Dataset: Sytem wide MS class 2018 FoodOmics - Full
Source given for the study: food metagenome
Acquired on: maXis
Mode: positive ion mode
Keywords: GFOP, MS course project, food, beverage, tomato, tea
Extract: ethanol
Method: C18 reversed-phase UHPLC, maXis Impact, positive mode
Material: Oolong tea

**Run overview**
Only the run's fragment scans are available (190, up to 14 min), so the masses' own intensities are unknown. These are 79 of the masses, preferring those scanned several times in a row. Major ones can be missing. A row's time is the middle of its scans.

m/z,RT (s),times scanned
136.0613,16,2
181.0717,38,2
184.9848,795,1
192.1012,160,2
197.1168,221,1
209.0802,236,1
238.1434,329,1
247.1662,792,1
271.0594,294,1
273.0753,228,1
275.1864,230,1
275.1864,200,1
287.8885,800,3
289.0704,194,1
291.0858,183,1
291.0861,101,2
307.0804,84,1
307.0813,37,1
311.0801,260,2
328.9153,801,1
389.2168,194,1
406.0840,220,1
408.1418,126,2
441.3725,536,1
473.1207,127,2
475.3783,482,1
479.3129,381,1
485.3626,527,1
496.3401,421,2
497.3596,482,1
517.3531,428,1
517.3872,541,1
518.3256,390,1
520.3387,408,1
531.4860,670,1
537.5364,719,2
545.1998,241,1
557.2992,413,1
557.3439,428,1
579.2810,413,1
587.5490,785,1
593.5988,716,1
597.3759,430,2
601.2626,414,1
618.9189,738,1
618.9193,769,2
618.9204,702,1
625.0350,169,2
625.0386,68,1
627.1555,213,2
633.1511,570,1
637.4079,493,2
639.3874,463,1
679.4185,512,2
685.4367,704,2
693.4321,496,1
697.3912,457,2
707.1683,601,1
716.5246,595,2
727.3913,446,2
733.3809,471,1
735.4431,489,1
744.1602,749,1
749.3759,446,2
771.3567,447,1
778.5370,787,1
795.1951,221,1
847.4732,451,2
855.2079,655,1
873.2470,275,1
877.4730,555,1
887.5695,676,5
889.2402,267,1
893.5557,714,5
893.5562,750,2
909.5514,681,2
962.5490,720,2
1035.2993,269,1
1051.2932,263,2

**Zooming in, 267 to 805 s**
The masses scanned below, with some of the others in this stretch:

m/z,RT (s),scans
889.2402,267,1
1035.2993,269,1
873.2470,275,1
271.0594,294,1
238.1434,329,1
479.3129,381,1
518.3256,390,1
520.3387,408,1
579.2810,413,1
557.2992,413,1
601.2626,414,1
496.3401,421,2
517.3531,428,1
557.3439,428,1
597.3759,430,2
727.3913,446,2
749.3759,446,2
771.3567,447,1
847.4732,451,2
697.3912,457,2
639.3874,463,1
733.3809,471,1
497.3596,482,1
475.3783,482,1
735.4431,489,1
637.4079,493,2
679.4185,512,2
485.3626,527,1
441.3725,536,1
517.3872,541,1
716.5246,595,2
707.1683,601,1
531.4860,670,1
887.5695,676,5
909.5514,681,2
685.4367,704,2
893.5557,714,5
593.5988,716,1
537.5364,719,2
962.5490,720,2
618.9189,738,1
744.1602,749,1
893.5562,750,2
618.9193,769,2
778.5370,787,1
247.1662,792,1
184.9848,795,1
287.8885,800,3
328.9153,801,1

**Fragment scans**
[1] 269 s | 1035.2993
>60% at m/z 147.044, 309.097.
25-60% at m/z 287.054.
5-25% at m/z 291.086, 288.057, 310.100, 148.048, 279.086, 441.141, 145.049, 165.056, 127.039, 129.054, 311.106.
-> [M+H]+ of C47H54O26; a weak lead is CC1OC(OCC2OC(Oc3c(-c4ccc(O)cc4)oc4cc(O)cc(O)c4c3=O)C(OC(=O)C=Cc3ccc(O)cc3)C(OC3OCC(O)C(O)C3O)C2O)C(O)C(OC2OC(CO)C(O)C(O)C2O)C1O or something close to it.
Structure candidates for C47H54O26 [M+H]+, most likely first: CC1OC(OCC2OC(Oc3c(-c4ccc(O)cc4)oc4cc(O)cc(O)c4c3=O)C(OC(=O)C=Cc3ccc(O)cc3)C(OC3OCC(O)C(O)C3O)C2O)C(O)C(OC2OC(CO)C(O)C(O)C2O)C1O, p=0.40; CC1OC(OCC2OC(Oc3c(-c4ccc(O)cc4)oc4cc(O)cc(O)c4c3=O)C(OC(=O)C=Cc3ccc(O)cc3)C(OC3OC(CO)C(O)C(O)C3O)C2O)C(O)C(OC2OCC(O)C(O)C2O)C1O (in silico), p=0.04; none of these, p=0.56
Annotated peaks: m/z 127.039 C6H7O3+; m/z 129.054 C6H9O3+; m/z 145.049 C6H9O4+; m/z 147.044 C9H7O2+; m/z 279.086 C14H15O6+; m/z 287.054 C15H11O6+; m/z 291.086 C15H15O6+; m/z 309.097 C15H17O7+; m/z 441.141 C13H29O16+

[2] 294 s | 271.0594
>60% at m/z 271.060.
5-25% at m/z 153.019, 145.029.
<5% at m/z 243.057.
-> Composition C15H11O5+; not identified further.

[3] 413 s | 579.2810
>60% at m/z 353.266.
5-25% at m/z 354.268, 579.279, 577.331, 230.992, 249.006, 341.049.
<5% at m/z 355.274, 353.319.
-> Probably SQMG 16:0, C25H48O11S, as [M+Na]+.
Annotated peaks: m/z 249.006 C8H9O7S+; m/z 341.049 C9H18NaO10S+; m/z 579.279 C25H48NaO11S+ (precursor)

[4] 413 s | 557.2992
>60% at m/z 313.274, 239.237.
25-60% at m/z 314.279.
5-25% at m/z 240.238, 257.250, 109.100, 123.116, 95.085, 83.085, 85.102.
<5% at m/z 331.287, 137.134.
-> Comes out with scan 3, and together they fit one molecule, C25H48O11S, as [M+Na]+ there and [M+H]+ here. Tentatively the lipid SQMG 16:0 (C25H48O11S, [M+H]+).
Annotated peaks: m/z 83.085 C6H11+; m/z 95.085 C7H11+; m/z 109.100 C8H13+; m/z 123.116 C9H15+; m/z 239.237 C16H31O+; m/z 313.274 C19H37O3+

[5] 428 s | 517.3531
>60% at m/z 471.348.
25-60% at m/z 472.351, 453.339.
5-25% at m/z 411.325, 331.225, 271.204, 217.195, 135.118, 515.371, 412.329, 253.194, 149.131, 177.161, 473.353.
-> Mass differences fit CH2O2 to 471.348, CH2O2 + H2O to 453.339. Fragments with one fitting formula: 149.131 C11H17+.

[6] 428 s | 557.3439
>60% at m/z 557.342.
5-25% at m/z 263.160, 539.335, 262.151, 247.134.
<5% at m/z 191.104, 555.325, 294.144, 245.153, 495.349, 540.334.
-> Best ion formula, uncertain: C31H50NaO7+.
Annotated peaks: m/z 191.104 C10H16NaO2+; m/z 245.153 C16H21O2+; m/z 247.134 C15H19O3+; m/z 263.160 C14H24NaO3+; m/z 539.335 C31H48NaO6+ (H2O lost); m/z 557.342 C31H50NaO7+ (precursor)

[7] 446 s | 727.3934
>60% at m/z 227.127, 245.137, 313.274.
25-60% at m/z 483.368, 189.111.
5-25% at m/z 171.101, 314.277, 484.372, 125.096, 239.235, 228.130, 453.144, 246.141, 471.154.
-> Tentatively the lipid SQDG 25:1;O2 (C34H62O14S, [M+H]+).
Annotated peaks: m/z 125.096 C8H13O+; m/z 171.101 C9H15O3+; m/z 189.111 C9H17O4+; m/z 227.127 C12H19O4+; m/z 239.235 C16H31O+; m/z 245.137 C12H21O5+; m/z 313.274 C19H37O3+; m/z 453.144 C18H29O11S+; m/z 471.154 C18H31O12S+; m/z 483.368 C28H51O6+

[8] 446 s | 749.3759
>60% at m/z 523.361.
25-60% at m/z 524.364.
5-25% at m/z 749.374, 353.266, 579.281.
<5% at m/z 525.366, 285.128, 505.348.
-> Elutes with scan 7, and together they fit one molecule, C34H62O14S, as [M+H]+ there and [M+Na]+ here. Tentatively the lipid SQDG 25:1;O2 (C34H62O14S, [M+Na]+). Another ion of the same compound would help confirm this.

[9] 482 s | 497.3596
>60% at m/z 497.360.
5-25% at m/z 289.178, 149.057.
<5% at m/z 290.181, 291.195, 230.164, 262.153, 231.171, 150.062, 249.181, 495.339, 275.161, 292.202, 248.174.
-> C30H50NaO4+; most likely C30H50O4 as [M+Na]+. No structure assigned. Another ion of the same compound would help confirm this.
Annotated peaks: m/z 149.057 C7H10NaO2+; m/z 231.171 C14H24NaO+; m/z 249.181 C14H26NaO2+; m/z 275.161 C15H24NaO3+; m/z 291.195 C18H27O3+; m/z 497.360 C30H50NaO4+ (precursor)

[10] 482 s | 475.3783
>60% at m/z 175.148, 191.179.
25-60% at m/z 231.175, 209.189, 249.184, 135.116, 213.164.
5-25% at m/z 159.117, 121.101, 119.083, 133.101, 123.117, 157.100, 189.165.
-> Appears at about the same time as scan 9, and together they fit one molecule, C30H50O4, as [M+Na]+ there and [M+H]+ here. So this ion is probably C30H51O4+.
Structure candidates for C30H50O4 [M+H]+, most likely first: CCC=CCC=CCC=CCC=CCCC(=O)OC(CCCCCC)CCCCCCC(=O)O, p=0.46; 9-[(Z)-tetradec-9-enoyl]oxyhexadeca-7,10,13-trienoic acid, CCC=CCC=CC(C=CCCCCCC(=O)O)OC(=O)CCCCCCCC=CCCCC, p=0.24; none of these, p=0.30
Annotated peaks: m/z 121.101 C9H13+; m/z 123.117 C9H15+; m/z 133.101 C10H13+; m/z 135.116 C10H15+; m/z 157.100 C12H13+; m/z 175.148 C13H19+; m/z 191.179 C14H23+; m/z 209.189 C14H25O+; m/z 213.164 C16H21+; m/z 231.175 C16H23O+; m/z 249.184 C16H25O2+

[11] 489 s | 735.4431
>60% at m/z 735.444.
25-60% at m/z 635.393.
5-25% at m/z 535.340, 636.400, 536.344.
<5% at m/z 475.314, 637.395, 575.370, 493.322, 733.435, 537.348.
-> C42H64NaO9+; most likely C42H64O9 as [M+Na]+. No structure assigned.
Structure candidates for C42H64O9 [M+Na]+, most likely first: C=CCCC(=O)OCC1(C)C(O)CCC2(C)C1CCC1(C)C2CC=C2C3CC(C)(C)C(OC(C)=O)C(O)C3(COC(=O)CCC=C)C(O)CC21C, p=0.21; CC=C(C)C(=O)OC1C(OC(=O)C(C)=CC)C2(CO)C(CC1(C)C)C1=CCC3C4(C)CCC(O)C(C)(C)C4CCC3(C)C1(C)C(O)C2OC(C)=O, p=0.10; none of these, p=0.69

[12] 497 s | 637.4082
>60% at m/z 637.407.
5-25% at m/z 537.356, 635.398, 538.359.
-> C37H58NaO7+; most likely C37H58O7 as [M+Na]+. No structure assigned.
Structure candidates for C37H58O7 [M+Na]+, most likely first: CC=C(C)C(=O)OC1CC(C)(C)CC2C3=CCC4C5(C)CCC(O)C(C)(C)C5CCC4(C)C3(C)C(O)C(O)C12COC(C)=O, p=0.11; CC=C(C)C(=O)OC1C(O)C2(COC(C)=O)C(O)CC3(C)C(=CCC4C5(C)CCC(O)C(C)(C)C5CCC43C)C2CC1(C)C, p=0.06; CC=C(C)C(=O)OC1CC(C)(C)CC2C3=CCC4C5(C)CCC(O)C(C)(C)C5CCC4(C)C3(C)C(O)C(OC(C)=O)C12CO, p=0.05; CC=C(C)C(=O)OC1CC(C)(C)CC2C3=CCC4C5(C)CCC(O)C(C)(C)C5CCC4(C)C3(C)C(OC(C)=O)C(O)C12CO, p=0.05; none of these, p=0.73

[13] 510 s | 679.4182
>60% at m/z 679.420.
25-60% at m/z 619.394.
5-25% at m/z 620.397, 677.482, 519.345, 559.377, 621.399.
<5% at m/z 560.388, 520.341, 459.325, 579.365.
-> Best ion formula, uncertain: C39H60NaO8+.
Annotated peaks: m/z 560.388 C37H52O4+•; m/z 619.394 C37H56NaO6+ (C2H4O2 lost); m/z 679.420 C39H60NaO8+ (precursor)

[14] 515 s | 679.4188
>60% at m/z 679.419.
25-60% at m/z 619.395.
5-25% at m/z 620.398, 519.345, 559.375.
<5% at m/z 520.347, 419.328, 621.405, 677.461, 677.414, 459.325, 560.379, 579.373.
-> Best ion formula, uncertain: C39H60NaO8+.
Annotated peaks: m/z 619.395 C37H56NaO6+ (C2H4O2 lost)

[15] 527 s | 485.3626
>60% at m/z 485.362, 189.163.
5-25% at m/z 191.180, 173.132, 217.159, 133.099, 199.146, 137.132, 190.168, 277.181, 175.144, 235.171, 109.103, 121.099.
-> Composition C31H49O4+; not identified further.
Annotated peaks: m/z 137.132 C10H17+; m/z 173.132 C13H17+; m/z 189.163 C14H21+; m/z 191.180 C14H23+; m/z 217.159 C15H21O+; m/z 485.362 C31H49O4+ (precursor)

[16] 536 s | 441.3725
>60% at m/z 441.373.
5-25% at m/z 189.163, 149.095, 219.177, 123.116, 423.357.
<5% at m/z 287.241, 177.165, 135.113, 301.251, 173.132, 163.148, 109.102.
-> Composition C30H49O2+; not identified further.
Structure candidates for C30H48O2 [M+H]+, most likely first: 11-oxo-alpha-amyrin, CC1CCC2(C)CCC3(C)C(=CC(=O)C4C5(C)CCC(O)C(C)(C)C5CCC43C)C2C1C, p=0.13; 3beta-3-Hydroxy-18-lupen-21-one, CC(C)C1=C2C3CCC4C5(C)CCC(O)C(C)(C)C5CCC4(C)C3(C)CCC2(C)CC1=O, p=0.06; none of these, p=0.81
Annotated peaks: m/z 109.102 C8H13+; m/z 123.116 C9H15+; m/z 149.095 C10H13O+; m/z 163.148 C12H19+; m/z 173.132 C13H17+; m/z 189.163 C14H21+; m/z 301.251 C21H33O+; m/z 441.373 C30H49O2+ (precursor)

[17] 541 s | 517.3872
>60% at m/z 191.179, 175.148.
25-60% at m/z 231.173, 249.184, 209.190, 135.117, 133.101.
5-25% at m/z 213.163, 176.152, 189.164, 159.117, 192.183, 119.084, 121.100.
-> Composition C32H53O5+; not identified further.
Annotated peaks: m/z 133.101 C10H13+; m/z 135.117 C10H15+; m/z 159.117 C12H15+; m/z 175.148 C13H19+; m/z 191.179 C14H23+; m/z 209.190 C14H25O+; m/z 213.163 C16H21+; m/z 231.173 C16H23O+; m/z 249.184 C16H25O2+

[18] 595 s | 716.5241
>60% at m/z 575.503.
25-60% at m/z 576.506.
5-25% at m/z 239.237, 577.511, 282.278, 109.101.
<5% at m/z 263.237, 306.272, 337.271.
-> Level 3: PE 34:2 | C39H74NO8P | [M+H]+.
Annotated peaks: m/z 109.101 C8H13+; m/z 239.237 C16H31O+; m/z 263.237 C18H31O+; m/z 282.278 C18H36NO+; m/z 337.271 C21H37O3+; m/z 575.503 C37H67O4+

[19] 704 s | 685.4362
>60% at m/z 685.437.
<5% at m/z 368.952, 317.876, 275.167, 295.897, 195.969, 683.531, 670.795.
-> Composition C42H63NaO4P+; not identified further. Another ion of the same compound would help confirm this.

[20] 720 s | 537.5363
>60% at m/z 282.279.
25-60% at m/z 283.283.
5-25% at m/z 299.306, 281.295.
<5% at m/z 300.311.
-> [M+H]+ of C34H68N2O2; a weak lead is N-[2-(hexadecanoylamino)ethyl]hexadecanamide, CCCCCCCCCCCCCCCC(=O)NCCNC(=O)CCCCCCCCCCCCCCC or something close to it. Likely class: Fatty Acyls.
Annotated peaks: m/z 281.295 C18H37N2+; m/z 282.279 C18H36NO+; m/z 299.306 C18H39N2O+

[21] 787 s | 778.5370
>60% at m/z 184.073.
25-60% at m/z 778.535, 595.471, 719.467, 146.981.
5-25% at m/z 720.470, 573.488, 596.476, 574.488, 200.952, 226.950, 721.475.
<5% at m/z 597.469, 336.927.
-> Lipid PC 36:6 (C44H76NO8P, [M+H]+); chains and positions are not fixed.
Annotated peaks: m/z 184.073 C5H15NO4P+; m/z 573.488 C37H65O4+; m/z 720.470 C41H69O8P+•; m/z 778.535 C44H77NO8P+ (precursor)

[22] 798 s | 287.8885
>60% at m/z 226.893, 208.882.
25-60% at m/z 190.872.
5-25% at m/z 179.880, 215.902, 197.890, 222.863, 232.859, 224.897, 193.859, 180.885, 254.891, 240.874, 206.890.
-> Reads as inorganic or metal-containing ion.

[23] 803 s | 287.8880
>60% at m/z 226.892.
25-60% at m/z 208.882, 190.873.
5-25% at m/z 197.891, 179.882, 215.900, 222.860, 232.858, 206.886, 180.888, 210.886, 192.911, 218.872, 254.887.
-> Reads as inorganic or metal-containing ion.

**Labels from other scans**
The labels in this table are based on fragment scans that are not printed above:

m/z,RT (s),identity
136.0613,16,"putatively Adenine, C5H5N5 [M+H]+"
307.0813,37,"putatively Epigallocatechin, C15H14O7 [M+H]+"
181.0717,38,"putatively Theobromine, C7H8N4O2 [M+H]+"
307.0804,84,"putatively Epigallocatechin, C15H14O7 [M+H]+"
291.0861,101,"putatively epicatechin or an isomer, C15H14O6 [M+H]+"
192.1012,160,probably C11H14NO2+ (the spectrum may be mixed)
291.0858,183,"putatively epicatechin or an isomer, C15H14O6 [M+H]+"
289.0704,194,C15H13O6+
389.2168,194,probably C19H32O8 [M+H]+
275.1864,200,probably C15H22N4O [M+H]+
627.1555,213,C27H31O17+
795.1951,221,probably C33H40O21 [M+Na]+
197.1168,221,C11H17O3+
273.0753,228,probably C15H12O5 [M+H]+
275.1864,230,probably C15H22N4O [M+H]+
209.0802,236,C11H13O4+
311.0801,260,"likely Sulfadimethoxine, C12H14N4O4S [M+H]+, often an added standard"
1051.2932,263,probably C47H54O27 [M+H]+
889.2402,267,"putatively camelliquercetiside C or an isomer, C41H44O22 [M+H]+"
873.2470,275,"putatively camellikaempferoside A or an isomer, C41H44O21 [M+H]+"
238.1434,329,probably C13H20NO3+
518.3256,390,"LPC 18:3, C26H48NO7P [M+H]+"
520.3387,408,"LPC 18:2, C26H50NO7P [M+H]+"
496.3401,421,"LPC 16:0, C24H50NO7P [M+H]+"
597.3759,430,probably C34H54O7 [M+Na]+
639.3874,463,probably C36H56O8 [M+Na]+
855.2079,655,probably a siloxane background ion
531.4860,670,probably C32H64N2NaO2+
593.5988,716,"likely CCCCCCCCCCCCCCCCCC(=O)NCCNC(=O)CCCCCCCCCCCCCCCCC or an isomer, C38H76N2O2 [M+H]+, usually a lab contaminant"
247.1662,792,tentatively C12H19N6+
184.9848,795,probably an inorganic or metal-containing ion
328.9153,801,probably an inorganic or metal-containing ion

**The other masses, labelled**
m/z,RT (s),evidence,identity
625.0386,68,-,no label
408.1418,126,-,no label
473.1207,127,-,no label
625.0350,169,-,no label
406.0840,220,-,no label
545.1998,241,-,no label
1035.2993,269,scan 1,"tentatively CC1OC(OCC2OC(Oc3c(-c4ccc(O)cc4)oc4cc(O)cc(O)c4c3=O)C(OC(=O)C=Cc3ccc(O)cc3)C(OC3OCC(O)C(O)C3O)C2O)C(O)C(OC2OC(CO)C(O)C(O)C2O)C1O or an isomer, C47H54O26 [M+H]+"
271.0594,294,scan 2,probably C15H11O5+
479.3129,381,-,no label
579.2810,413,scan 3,"likely SQMG 16:0, C25H48O11S [M+Na]+"
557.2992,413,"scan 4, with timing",probably [M+H]+ of the molecule that gives 579.2810 (likely SQMG 16:0)
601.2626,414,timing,probably [M+2Na-H]+ of the molecule that gives 579.2810 (likely SQMG 16:0)
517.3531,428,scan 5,no label
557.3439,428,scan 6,tentatively C31H50NaO7+
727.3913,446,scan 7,"tentatively SQDG 25:1;O2, C34H62O14S [M+H]+"
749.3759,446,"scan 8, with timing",probably [M+Na]+ of the molecule that gives 727.3913 (tentatively SQDG 25:1;O2)
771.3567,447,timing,probably [M+2Na-H]+ of the molecule that gives 727.3913 (tentatively SQDG 25:1;O2)
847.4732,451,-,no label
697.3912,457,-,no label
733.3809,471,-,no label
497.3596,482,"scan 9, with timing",probably [M+Na]+ of the molecule that gives 475.3783 (C30H50O4)
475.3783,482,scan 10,probably C30H50O4 [M+H]+
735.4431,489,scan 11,probably C42H64O9 [M+Na]+
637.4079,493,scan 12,probably C37H58O7 [M+Na]+
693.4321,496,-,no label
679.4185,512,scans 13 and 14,tentatively C39H60NaO8+
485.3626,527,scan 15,C31H49O4+
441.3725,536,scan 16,C30H49O2+
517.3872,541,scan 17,C32H53O5+
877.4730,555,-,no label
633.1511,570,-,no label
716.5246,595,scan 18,"PE 34:2, C39H74NO8P [M+H]+"
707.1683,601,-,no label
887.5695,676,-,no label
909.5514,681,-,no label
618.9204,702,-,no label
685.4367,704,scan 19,probably C42H63NaO4P+
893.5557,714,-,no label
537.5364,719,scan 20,"tentatively N-[2-(hexadecanoylamino)ethyl]hexadecanamide or an isomer, C34H68N2O2 [M+H]+, usually a lab contaminant"
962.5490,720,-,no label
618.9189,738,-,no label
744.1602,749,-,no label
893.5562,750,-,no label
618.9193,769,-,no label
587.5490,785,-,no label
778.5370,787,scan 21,"PC 36:6, C44H76NO8P [M+H]+"
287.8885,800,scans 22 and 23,probably an inorganic or metal-containing ion

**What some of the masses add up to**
- At 413 s, 3 masses probably come from one molecule, likely SQMG 16:0 (C25H48O11S): 579.2810 [M+Na]+, 557.2992 [M+H]+ and 601.2626 [M+2Na-H]+.
- At 446 s, 3 masses probably come from one molecule, tentatively SQDG 25:1;O2 (C34H62O14S): 727.3913 [M+H]+, 749.3759 [M+Na]+ and 771.3567 [M+2Na-H]+.
- At 482 s, 2 masses probably come from one molecule, C30H50O4: 475.3783 [M+H]+ and 497.3596 [M+Na]+.